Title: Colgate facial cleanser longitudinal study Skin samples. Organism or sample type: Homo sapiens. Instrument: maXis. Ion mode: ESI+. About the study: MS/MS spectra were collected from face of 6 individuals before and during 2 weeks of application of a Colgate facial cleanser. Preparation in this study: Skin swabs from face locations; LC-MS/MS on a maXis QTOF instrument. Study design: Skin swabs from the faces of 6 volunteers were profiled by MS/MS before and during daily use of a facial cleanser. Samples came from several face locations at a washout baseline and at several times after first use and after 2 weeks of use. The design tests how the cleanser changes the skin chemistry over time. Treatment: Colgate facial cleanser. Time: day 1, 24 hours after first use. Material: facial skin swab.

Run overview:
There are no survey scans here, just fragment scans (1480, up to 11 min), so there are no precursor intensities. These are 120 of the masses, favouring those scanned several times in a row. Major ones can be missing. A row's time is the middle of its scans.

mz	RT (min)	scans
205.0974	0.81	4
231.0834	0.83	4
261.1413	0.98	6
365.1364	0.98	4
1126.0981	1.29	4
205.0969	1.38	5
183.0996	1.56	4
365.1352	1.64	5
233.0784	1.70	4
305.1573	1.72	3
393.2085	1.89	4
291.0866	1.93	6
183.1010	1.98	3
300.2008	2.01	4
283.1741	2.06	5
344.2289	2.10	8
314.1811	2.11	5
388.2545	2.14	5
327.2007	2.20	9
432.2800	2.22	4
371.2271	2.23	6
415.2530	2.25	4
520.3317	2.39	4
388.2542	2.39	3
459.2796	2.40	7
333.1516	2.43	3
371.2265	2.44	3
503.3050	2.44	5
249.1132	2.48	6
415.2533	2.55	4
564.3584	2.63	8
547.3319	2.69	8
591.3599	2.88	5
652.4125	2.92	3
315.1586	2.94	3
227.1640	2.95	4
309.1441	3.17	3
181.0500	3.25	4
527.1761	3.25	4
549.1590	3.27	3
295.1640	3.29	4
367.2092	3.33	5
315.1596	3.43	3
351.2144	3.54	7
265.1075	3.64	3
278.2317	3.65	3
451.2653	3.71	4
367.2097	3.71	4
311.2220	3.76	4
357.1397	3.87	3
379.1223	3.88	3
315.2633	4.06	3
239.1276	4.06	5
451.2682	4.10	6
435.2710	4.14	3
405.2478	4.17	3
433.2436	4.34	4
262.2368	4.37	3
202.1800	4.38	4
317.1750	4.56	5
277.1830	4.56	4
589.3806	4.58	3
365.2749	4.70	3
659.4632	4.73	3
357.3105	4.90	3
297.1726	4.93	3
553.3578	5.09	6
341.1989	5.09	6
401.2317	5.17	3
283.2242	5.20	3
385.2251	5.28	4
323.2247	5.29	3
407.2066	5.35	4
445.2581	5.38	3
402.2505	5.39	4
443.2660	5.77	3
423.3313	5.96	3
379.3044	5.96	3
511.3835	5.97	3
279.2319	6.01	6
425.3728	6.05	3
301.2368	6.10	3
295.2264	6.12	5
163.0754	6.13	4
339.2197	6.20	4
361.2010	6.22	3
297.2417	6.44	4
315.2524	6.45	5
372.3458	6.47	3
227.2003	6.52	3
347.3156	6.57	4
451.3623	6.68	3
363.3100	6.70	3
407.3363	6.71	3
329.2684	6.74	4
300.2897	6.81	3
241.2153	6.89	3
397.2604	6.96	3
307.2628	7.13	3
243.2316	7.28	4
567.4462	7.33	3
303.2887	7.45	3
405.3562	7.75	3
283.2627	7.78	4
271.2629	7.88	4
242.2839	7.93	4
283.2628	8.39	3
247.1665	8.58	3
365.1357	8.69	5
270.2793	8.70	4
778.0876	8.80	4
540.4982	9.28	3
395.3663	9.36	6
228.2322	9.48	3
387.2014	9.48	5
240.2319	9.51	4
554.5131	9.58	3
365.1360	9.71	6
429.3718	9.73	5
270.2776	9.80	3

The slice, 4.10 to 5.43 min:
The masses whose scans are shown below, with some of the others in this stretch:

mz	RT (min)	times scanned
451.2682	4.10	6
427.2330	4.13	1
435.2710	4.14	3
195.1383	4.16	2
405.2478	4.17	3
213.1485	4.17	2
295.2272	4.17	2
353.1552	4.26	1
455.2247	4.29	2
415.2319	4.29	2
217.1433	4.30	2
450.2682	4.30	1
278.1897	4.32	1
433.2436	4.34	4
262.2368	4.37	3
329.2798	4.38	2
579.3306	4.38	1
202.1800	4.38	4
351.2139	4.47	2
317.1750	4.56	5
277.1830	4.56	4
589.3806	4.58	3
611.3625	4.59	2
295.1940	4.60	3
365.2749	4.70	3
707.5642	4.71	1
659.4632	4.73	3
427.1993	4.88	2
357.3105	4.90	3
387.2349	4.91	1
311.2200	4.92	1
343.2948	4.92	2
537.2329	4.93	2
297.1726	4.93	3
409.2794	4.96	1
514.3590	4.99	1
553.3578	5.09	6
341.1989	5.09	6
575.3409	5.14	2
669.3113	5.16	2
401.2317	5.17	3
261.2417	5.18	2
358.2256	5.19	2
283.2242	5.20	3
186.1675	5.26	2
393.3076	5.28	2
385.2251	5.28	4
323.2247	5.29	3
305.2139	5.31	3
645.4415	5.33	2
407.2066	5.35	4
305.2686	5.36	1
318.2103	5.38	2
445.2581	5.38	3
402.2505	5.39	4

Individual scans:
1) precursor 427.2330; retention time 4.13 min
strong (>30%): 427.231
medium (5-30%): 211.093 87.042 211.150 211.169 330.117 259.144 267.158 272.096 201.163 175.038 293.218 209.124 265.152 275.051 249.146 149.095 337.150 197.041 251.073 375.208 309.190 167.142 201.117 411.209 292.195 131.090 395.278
The ion is C20H36NaO8+. Another ion of the same compound would help confirm this.

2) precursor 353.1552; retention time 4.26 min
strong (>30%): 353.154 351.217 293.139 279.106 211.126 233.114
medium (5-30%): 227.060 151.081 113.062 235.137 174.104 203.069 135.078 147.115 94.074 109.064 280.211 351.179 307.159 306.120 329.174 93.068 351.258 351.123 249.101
Tentative composition C16H26NaO7+. This scan alone may not settle the call.

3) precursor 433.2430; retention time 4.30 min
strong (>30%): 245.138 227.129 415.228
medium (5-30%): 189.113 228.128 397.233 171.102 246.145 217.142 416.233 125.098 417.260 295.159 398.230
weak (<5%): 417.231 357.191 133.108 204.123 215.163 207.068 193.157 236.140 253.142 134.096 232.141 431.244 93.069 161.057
Tentative composition C21H37O9+.
Fragment ions:
  357.191 = C18H29O7+
  245.138 = C12H21O5+
  227.129 = C12H19O4+
  217.142 = C11H21O4+
  189.113 = C9H17O4+
  171.102 = C9H15O3+

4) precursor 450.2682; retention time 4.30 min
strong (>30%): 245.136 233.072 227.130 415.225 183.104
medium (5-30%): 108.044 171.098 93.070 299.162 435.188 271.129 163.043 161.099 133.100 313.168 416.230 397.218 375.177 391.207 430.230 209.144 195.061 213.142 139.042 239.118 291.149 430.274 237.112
The ion is C21H40NO9+. This scan alone may not settle the call. Much of the strong signal is not assigned to this ion.

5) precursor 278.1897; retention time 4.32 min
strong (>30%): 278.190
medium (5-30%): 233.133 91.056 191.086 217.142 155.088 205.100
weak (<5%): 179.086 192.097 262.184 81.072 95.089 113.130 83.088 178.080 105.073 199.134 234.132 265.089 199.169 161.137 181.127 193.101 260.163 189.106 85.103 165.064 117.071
The ion is C20H24N+.
Fragment ions:
  278.190 = precursor
  233.133 = C18H17+
  205.100 = C16H13+
  193.101 = C15H13+
  191.086 = C15H11+
  179.086 = C14H11+

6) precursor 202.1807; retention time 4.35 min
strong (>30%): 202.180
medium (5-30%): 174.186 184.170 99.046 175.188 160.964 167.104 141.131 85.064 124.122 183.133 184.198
C11H24NO2+; most likely C11H23NO2 as [M+H]+. No structure assigned.

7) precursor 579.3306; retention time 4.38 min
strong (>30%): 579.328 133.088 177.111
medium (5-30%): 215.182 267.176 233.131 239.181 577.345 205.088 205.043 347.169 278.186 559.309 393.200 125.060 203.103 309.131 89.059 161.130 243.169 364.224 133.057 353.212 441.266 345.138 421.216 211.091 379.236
Small ions: 125.060 C7H9O2+, 89.059 C4H9O2+. Possible markers: 89.059 (polyethylene glycol unit). Formula: undetermined. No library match.

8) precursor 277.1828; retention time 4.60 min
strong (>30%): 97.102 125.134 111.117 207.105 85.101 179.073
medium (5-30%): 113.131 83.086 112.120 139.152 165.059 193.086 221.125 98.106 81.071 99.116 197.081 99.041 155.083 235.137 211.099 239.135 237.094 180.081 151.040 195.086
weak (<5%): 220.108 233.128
The ion is C14H29O3S+.
Fragment ions:
  235.137 = C11H23O3S+
  207.105 = C9H19O3S+
  179.073 = C7H15O3S+
  165.059 = C6H13O3S+
  113.131 = C8H17+
  111.117 = C8H15+
  99.116 = C7H15+
  97.102 = C7H13+
  85.101 = C6H13+
  83.086 = C6H11+

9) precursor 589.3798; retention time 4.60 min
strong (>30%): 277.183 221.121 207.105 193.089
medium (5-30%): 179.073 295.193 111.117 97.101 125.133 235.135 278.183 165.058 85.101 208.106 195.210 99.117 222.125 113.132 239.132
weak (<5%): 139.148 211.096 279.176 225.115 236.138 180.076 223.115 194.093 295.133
The ion is C28H61O8S2+.
Fragment ions:
  295.193 = C14H31O4S+
  277.183 = C14H29O3S+
  239.132 = C10H23O4S+
  235.135 = C11H23O3S+
  225.115 = C9H21O4S+
  221.121 = C10H21O3S+
  211.096 = C11H15O4+
  207.105 = C9H19O3S+
  195.210 = C14H27+
  193.089 = C8H17O3S+
  179.073 = C7H15O3S+
  165.058 = C6H13O3S+
  139.148 = C10H19+
  125.133 = C9H17+
  113.132 = C8H17+
  111.117 = C8H15+
  99.117 = C7H15+
  97.101 = C7H13+
  85.101 = C6H13+

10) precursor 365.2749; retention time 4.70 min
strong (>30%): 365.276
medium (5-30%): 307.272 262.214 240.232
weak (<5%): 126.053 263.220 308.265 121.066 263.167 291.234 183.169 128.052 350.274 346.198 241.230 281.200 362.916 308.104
Lauramidopropyl betaine, CCCCCCCCCCCC(=O)NCCC[N+](C)(C)CC(=O)[O-] or a close isomer (C19H38N2O3, [M+Na]+). Likely class: Carboxylic acids and derivatives.
Fragment ions:
  365.276 = precursor
  240.232 = C15H30NO+
  126.053 = C4H9NNaO2+
  121.066 = C8H9O+

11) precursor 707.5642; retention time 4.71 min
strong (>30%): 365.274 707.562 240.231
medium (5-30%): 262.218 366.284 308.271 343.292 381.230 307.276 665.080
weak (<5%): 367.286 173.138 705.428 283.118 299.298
Elutes with scan 10, and the two masses fit one molecule, C19H38N2O3, as [M+Na]+ there and [2M+Na]+ here. So this ion is probably C38H76N4NaO6+.
Fragment ions:
  707.562 = precursor
  366.284 = C18H40NO6+
  365.274 = C16H37N4O5+
  343.292 = C19H39N2O3+
  307.276 = C19H35N2O+
  262.218 = C17H28NO+
  240.231 = C15H30NO+
  173.138 = C7H17N4O+

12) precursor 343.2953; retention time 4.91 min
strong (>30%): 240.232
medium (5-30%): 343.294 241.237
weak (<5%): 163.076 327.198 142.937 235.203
The ion is C19H39N2O3+. Likely class: Carboxylic acids and derivatives.
Fragment ions:
  343.294 = precursor
  240.232 = C15H30NO+

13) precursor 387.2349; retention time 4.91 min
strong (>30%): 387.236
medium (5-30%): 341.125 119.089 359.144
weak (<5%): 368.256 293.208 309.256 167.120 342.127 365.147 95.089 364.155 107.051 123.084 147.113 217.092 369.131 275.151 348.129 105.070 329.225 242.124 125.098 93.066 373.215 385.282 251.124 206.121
The ion is C18H36NaO7+. Another ion of the same compound would help confirm this.

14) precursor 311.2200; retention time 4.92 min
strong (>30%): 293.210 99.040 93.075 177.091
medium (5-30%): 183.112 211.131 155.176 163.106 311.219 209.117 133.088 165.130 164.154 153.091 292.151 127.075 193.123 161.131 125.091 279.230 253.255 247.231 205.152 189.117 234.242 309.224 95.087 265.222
Tentative composition C18H31O4+. Much of the strong signal is not assigned to this ion.

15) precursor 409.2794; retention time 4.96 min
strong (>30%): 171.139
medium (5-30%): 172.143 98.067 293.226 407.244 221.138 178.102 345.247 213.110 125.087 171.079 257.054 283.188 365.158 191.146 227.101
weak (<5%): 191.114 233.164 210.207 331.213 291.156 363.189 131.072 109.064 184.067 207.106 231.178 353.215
The ion is C20H41O8+. This scan alone may not settle the call.

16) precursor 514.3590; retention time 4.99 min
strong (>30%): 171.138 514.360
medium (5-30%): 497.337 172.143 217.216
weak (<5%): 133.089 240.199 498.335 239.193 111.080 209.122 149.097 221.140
C24H52NO10+; most likely C24H48O10 as [M+NH4]+. No structure assigned. Likely class: Fatty Acyls.
Structure candidates for C24H48O10 [M+NH4]+, most likely first:
  CCCCCCCC(=O)OCCOCCOCCOCCOCCOCCOCCOCCO 42%
  CCCCC(CC)C(=O)OCCOCCOCCOCCOCCOCCOCCOCCO 23%
  not listed 35%
Fragment ions:
  514.360 = precursor
  217.216 = C13H29O2+
  171.138 = C10H19O2+

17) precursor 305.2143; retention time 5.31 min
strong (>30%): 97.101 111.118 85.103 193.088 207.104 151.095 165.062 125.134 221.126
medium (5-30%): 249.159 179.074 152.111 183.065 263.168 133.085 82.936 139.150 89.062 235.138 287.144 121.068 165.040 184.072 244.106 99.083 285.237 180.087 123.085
Tentative composition C16H33O3S+. This scan alone may not settle the call.

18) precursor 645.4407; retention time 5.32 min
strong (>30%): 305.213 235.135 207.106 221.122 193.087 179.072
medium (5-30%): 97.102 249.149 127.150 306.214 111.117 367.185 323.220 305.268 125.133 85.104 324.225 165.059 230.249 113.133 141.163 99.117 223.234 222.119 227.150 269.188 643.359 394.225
The ion is C32H69O8S2+.
Fragment ions:
  323.220 = C19H31O4+
  305.268 = C17H37O4+
  269.188 = C19H25O+
  249.149 = C15H21O3+
  235.135 = C11H23O3S+
  221.122 = C10H21O3S+
  207.106 = C9H19O3S+
  193.087 = C11H13O3+
  165.059 = C6H13O3S+
  141.163 = C10H21+
  125.133 = C9H17+
  113.133 = C8H17+
  111.117 = C8H15+
  99.117 = C7H15+
  97.102 = C7H13+

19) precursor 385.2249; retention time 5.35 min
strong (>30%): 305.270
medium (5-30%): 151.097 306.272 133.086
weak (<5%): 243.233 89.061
[M+H]+ of C17H36O7S; a weak lead is 2-[2-(2-undecoxyethoxy)ethoxy]ethyl hydrogen sulfate, CCCCCCCCCCCOCCOCCOCCOS(=O)(=O)O or something close to it. Likely class: Organic sulfuric acids and derivatives.
Fragment ions:
  305.270 = C17H37O4+
  151.097 = C6H15O4+
  133.086 = C6H13O3+

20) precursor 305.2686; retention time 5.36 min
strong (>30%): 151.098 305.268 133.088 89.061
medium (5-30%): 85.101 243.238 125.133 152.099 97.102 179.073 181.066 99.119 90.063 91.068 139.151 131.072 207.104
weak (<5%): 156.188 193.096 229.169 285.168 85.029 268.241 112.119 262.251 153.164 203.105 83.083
The ion is C17H37O4+. This scan alone may not settle the call.

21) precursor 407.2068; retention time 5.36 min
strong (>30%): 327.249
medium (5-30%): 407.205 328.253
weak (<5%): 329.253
Elutes with scan 19, and the two masses fit one molecule, C17H36O7S, as [M+H]+ there and [M+Na]+ here. So this ion is probably C17H36NaO7S+.
Structure candidates for C17H36O7S [M+Na]+, most likely first:
  2-[2-(2-undecoxyethoxy)ethoxy]ethyl hydrogen sulfate, CCCCCCCCCCCOCCOCCOCCOS(=O)(=O)O 46%
  not listed 54%
Fragment ions:
  407.205 = precursor
  327.249 = C17H36NaO4+

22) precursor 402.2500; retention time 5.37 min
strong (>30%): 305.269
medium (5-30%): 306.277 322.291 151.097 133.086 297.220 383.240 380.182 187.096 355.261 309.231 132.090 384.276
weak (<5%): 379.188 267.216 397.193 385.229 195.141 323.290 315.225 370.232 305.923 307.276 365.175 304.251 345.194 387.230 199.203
C17H40NO7S+; most likely C17H36O7S as [M+NH4]+. No structure assigned. Likely class: Organic sulfuric acids and derivatives. Another ion of the same compound would help confirm this.
Fragment ions:
  305.269 = C17H37O4+
  187.096 = C9H15O4+
  151.097 = C6H15O4+
  133.086 = C6H13O3+

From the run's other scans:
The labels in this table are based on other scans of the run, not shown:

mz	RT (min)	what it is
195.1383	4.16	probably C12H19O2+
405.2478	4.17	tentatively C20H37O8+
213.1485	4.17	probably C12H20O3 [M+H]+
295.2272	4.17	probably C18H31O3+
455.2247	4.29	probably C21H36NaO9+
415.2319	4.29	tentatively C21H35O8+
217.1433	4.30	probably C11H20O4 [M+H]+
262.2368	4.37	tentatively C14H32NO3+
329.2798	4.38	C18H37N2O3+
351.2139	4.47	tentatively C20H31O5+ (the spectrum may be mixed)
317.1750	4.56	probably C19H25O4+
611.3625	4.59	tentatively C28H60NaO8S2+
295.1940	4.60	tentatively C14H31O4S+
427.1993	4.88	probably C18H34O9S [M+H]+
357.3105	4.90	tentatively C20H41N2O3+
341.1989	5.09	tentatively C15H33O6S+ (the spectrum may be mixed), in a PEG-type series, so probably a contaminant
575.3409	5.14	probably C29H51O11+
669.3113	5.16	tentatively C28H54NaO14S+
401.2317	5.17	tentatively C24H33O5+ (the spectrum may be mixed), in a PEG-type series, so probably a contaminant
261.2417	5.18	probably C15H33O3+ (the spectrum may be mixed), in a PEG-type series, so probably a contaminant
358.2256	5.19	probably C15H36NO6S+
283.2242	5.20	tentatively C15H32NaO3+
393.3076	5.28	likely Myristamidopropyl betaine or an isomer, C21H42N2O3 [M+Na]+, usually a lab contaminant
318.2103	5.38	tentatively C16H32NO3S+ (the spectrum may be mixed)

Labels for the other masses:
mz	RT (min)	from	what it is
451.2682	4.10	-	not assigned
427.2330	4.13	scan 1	probably C20H36NaO8+
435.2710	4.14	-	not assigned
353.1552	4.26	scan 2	tentatively C16H26NaO7+
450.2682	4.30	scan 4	probably C21H40NO9+ (the spectrum may be mixed)
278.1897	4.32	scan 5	C20H24N+
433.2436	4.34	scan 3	tentatively C21H37O9+
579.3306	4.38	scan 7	not assigned
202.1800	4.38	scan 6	probably C11H23NO2 [M+H]+
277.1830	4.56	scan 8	C14H29O3S+
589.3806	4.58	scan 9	C28H61O8S2+
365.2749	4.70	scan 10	Lauramidopropyl betaine or an isomer, C19H38N2O3 [M+Na]+, usually a lab contaminant
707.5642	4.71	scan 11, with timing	probably [2M+Na]+ of the molecule that gives 365.2749 (Lauramidopropyl betaine or an isomer), usually a lab contaminant
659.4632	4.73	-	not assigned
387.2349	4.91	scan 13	probably C18H36NaO7+
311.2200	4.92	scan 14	tentatively C18H31O4+ (the spectrum may be mixed)
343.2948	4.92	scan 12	C19H39N2O3+
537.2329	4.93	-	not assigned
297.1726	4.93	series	likely an ethoxylated polymer, one of a series 44.026 Da apart in neutral mass
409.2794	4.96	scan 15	probably C20H41O8+
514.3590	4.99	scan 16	probably C24H48O10 [M+NH4]+
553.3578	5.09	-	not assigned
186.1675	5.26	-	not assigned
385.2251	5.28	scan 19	tentatively 2-[2-(2-undecoxyethoxy)ethoxy]ethyl hydrogen sulfate or an isomer, C17H36O7S [M+H]+, usually a lab contaminant
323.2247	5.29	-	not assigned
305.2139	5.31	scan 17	tentatively C16H33O3S+
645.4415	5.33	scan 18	C32H69O8S2+
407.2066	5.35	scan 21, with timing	probably [M+Na]+ of the molecule that gives 385.2251 (C17H36O7S), usually a lab contaminant
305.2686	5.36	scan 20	probably C17H37O4+, in a PEG-type series, so probably a contaminant
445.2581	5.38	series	likely an ethoxylated polymer, one of a series 44.026 Da apart in neutral mass
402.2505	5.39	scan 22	probably C17H36O7S [M+NH4]+

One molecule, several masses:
- At 4.70 min, 2 masses probably come from one molecule, Lauramidopropyl betaine or an isomer (C19H38N2O3), usually a lab contaminant: 365.2749 [M+Na]+ and 707.5642 [2M+Na]+.
- At 5.28 min, 2 masses probably come from one molecule, tentatively 2-[2-(2-undecoxyethoxy)ethoxy]ethyl hydrogen sulfate or an isomer (C17H36O7S), usually a lab contaminant: 385.2251 [M+H]+ and 407.2066 [M+Na]+.